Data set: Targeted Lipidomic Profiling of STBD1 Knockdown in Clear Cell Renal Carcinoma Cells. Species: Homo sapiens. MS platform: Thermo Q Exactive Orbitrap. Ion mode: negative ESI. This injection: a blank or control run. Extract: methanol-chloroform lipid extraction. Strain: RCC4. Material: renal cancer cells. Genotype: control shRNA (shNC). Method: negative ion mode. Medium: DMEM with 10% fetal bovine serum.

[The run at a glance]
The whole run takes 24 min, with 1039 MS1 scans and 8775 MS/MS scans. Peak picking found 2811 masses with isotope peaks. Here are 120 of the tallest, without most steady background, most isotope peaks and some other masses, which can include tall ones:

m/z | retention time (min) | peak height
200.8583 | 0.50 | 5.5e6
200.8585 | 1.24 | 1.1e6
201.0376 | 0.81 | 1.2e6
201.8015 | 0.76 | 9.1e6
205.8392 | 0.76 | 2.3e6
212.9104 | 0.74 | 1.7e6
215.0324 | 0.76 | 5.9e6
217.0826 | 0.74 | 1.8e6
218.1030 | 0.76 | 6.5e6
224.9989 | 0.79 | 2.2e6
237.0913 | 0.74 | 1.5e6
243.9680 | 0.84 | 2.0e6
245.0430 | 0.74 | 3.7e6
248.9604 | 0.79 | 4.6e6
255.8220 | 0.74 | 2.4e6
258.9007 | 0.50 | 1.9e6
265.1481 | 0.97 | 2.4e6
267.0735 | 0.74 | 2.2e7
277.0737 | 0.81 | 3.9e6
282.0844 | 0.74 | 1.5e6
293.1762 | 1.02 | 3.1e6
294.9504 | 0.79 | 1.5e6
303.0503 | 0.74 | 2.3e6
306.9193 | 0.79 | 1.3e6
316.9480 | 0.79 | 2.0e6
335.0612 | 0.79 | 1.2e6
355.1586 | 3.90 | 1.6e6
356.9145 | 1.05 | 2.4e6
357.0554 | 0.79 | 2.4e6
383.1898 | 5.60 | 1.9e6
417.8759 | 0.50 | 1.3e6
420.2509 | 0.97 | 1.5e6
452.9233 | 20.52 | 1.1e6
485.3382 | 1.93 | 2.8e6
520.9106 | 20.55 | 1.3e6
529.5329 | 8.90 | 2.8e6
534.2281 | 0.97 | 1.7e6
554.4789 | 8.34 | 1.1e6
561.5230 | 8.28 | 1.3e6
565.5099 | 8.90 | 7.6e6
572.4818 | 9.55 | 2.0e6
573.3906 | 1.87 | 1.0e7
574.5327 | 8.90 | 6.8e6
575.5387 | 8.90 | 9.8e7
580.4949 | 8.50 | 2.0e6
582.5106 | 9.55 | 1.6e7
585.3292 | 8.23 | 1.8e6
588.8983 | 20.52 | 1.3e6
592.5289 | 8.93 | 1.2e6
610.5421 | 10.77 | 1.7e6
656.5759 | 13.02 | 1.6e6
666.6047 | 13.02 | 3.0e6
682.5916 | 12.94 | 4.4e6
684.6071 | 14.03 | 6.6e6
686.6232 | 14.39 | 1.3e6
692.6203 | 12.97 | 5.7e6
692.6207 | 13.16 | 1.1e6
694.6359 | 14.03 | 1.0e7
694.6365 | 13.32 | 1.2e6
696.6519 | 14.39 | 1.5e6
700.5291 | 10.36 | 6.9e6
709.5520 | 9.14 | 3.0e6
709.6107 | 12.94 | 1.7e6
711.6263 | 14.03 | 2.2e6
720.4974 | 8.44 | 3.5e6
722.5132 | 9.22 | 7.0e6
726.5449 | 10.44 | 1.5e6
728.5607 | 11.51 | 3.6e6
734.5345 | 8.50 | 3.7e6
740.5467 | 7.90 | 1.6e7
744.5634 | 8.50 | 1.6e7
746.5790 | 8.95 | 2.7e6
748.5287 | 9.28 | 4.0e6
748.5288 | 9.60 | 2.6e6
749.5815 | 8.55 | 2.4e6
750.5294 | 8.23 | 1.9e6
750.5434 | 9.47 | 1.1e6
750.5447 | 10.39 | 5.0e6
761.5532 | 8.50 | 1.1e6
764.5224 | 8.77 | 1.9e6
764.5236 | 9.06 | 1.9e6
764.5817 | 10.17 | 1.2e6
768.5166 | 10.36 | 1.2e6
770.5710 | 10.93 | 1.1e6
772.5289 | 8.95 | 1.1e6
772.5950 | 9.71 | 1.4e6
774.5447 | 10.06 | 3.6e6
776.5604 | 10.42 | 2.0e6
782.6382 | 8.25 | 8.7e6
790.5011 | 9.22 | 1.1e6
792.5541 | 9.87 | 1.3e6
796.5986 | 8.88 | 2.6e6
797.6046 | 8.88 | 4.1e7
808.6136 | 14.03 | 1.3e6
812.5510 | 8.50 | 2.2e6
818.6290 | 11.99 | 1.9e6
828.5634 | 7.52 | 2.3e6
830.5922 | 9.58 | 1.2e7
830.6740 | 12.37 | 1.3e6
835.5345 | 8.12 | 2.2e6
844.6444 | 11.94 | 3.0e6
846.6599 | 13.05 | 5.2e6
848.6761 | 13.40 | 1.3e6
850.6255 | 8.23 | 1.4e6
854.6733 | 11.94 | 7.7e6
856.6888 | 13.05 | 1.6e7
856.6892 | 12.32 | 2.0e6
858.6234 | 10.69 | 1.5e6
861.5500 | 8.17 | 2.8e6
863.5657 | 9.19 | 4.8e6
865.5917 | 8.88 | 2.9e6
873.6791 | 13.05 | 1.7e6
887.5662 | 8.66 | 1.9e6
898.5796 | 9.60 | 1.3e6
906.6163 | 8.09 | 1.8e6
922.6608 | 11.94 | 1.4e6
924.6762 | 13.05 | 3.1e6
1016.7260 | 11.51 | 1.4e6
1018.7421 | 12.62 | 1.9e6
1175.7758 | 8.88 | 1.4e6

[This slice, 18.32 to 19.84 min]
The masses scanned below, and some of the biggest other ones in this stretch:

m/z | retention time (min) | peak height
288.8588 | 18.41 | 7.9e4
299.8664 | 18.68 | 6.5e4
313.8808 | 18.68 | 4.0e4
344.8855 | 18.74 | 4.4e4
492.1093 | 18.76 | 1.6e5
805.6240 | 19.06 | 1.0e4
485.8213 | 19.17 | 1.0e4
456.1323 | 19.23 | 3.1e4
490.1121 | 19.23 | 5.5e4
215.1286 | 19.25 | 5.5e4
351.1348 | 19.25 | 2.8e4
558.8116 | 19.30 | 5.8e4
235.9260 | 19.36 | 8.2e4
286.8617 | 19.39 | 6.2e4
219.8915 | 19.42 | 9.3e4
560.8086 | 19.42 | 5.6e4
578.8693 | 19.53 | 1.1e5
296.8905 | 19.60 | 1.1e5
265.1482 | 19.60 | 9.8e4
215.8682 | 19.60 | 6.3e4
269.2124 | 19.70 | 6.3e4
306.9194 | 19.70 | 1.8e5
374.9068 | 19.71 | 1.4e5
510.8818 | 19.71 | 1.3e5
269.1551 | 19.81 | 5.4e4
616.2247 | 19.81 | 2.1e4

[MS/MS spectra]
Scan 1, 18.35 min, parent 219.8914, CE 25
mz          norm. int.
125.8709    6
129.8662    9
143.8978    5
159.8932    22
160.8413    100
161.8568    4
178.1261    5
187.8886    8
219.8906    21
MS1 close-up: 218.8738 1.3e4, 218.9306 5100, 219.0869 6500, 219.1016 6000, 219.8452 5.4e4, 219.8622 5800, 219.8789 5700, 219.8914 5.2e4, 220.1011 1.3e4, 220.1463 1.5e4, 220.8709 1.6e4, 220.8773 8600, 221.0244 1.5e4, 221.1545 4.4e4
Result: Likely inorganic or metal-containing ion. Estimated probability 0.80. The spectrum may be mixed.

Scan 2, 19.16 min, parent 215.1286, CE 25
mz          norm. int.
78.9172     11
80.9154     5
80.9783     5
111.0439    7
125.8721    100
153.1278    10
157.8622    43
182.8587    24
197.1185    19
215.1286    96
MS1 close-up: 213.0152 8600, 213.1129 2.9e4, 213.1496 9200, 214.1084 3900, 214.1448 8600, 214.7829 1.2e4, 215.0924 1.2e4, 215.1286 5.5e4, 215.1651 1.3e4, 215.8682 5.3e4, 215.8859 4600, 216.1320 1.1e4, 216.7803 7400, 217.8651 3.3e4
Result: Best ion formula, uncertain: C11H19O4-. This scan alone may not settle the call.

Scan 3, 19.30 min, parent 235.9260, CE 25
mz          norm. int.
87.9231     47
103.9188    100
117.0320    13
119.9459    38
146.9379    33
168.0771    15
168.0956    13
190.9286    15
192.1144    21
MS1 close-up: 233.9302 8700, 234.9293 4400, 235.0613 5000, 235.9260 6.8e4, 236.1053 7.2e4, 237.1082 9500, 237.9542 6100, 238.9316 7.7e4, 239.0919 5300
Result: Likely inorganic or metal-containing ion. Estimated probability 0.80. The spectrum may be mixed.

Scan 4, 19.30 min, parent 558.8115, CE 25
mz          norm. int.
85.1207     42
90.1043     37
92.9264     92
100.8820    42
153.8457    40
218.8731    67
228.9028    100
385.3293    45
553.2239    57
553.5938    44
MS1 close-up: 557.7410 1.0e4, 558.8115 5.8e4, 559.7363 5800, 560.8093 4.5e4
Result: Likely inorganic or metal-containing ion. Estimated probability 0.65.

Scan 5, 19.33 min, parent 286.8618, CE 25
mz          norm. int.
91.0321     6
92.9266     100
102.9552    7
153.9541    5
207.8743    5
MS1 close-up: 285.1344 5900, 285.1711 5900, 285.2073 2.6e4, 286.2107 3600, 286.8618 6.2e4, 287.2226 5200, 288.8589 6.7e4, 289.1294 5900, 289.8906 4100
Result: Likely inorganic or metal-containing ion. Estimated probability 0.65.

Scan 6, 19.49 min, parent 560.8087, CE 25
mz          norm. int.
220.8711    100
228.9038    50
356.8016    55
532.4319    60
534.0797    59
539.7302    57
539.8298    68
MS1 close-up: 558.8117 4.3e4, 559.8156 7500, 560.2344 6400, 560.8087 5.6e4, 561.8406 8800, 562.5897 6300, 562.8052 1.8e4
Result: Likely inorganic or metal-containing ion. Estimated probability 0.65.

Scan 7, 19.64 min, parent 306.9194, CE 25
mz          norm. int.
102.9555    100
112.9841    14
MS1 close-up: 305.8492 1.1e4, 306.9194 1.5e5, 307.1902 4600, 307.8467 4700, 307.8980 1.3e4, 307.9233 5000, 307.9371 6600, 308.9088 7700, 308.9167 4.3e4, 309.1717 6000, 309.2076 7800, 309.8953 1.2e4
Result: Likely inorganic or metal-containing ion. Estimated probability 0.65.

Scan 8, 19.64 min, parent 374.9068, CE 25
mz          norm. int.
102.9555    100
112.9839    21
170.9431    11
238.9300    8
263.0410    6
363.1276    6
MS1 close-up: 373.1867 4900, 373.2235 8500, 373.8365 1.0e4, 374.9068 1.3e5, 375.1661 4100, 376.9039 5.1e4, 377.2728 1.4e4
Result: Likely salt cluster ion: C5H5O10ClNa5-. Estimated probability 0.97.

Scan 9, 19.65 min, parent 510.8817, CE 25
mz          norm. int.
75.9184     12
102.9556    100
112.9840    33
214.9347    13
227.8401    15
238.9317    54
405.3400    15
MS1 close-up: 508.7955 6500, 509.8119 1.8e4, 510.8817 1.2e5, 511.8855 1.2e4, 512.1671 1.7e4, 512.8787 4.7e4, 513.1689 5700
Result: Likely inorganic or metal-containing ion. Estimated probability 0.80.

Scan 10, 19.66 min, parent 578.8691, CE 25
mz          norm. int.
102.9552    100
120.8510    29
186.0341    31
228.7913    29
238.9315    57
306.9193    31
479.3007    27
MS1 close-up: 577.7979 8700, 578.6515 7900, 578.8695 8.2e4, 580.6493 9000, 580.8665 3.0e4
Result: Likely inorganic or metal-containing ion. Estimated probability 0.65.

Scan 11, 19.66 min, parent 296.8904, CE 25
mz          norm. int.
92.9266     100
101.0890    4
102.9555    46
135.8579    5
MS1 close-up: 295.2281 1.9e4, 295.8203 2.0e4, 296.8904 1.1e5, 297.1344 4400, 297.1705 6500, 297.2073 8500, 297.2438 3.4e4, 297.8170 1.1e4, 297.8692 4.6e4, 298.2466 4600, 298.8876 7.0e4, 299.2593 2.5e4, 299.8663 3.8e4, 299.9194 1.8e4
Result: Likely salt cluster ion: C3H3O6Cl2Na4-. Estimated probability 0.94.

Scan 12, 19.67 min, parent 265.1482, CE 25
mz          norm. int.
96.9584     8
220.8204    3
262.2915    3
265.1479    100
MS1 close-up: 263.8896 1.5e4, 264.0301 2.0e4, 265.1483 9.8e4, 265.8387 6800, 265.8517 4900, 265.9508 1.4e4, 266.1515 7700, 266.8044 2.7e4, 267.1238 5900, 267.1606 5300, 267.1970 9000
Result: Best ion formula, uncertain: C12H25O4S-.

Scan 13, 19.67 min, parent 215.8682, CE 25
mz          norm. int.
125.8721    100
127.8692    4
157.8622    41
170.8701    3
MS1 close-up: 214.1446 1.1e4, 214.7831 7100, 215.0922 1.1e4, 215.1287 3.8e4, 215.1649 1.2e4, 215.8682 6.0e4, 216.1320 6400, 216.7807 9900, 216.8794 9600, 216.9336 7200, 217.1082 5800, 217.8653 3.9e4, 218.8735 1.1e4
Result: Likely inorganic or metal-containing ion. Estimated probability 0.80.

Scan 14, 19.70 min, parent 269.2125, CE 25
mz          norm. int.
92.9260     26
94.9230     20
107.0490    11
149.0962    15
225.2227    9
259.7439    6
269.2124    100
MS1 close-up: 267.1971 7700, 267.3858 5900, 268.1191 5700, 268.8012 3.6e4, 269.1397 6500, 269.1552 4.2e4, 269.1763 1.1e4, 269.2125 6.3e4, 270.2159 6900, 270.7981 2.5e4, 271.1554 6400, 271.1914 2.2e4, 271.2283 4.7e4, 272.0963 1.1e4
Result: Best ion formula, uncertain: C16H29O3-. This spectrum alone may not be enough to confirm it. The spectrum may be mixed.

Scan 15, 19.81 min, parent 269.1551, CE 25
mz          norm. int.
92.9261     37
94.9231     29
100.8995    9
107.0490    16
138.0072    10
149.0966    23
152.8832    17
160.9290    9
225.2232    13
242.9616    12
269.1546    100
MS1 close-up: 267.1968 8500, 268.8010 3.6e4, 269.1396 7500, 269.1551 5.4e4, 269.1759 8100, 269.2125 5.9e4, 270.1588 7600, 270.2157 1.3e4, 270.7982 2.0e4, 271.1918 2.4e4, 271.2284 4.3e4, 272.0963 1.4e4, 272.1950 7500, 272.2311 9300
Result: Best ion formula, uncertain: C18H21O2-. The spectrum may be mixed.

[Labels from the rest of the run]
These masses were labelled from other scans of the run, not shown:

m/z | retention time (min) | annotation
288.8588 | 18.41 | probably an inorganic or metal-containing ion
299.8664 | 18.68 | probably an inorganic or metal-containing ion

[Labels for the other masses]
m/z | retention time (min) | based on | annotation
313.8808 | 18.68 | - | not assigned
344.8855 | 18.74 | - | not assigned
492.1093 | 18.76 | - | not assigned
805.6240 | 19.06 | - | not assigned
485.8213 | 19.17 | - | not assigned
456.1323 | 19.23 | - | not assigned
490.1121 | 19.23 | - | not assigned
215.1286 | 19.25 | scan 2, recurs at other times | tentatively C11H19O4- (perhaps background, or a peak's tail)
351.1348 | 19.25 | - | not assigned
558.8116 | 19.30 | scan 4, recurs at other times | probably an inorganic or metal-containing ion (perhaps background, or a peak's tail)
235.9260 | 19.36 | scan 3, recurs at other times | probably an inorganic or metal-containing ion (perhaps background, or a peak's tail)
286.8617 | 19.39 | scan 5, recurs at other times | probably an inorganic or metal-containing ion (perhaps background, or a peak's tail)
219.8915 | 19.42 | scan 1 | probably an inorganic or metal-containing ion
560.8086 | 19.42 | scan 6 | probably an inorganic or metal-containing ion
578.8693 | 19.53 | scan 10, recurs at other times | probably an inorganic or metal-containing ion (perhaps background, or a peak's tail)
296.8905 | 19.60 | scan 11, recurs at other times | probably a salt cluster ion (perhaps background, or a peak's tail)
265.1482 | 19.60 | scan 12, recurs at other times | tentatively C12H25O4S- (perhaps background, or a peak's tail)
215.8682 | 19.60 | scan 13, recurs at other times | probably an inorganic or metal-containing ion (perhaps background, or a peak's tail)
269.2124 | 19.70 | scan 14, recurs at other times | tentatively C16H29O3- (the spectrum may be mixed) (perhaps background, or a peak's tail)
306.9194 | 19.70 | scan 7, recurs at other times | probably an inorganic or metal-containing ion (perhaps background, or a peak's tail)
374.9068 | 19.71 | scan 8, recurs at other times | probably a salt cluster ion (perhaps background, or a peak's tail)
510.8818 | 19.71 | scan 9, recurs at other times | probably an inorganic or metal-containing ion (perhaps background, or a peak's tail)
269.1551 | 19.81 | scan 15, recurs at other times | tentatively C18H21O2- (the spectrum may be mixed) (perhaps background, or a peak's tail)
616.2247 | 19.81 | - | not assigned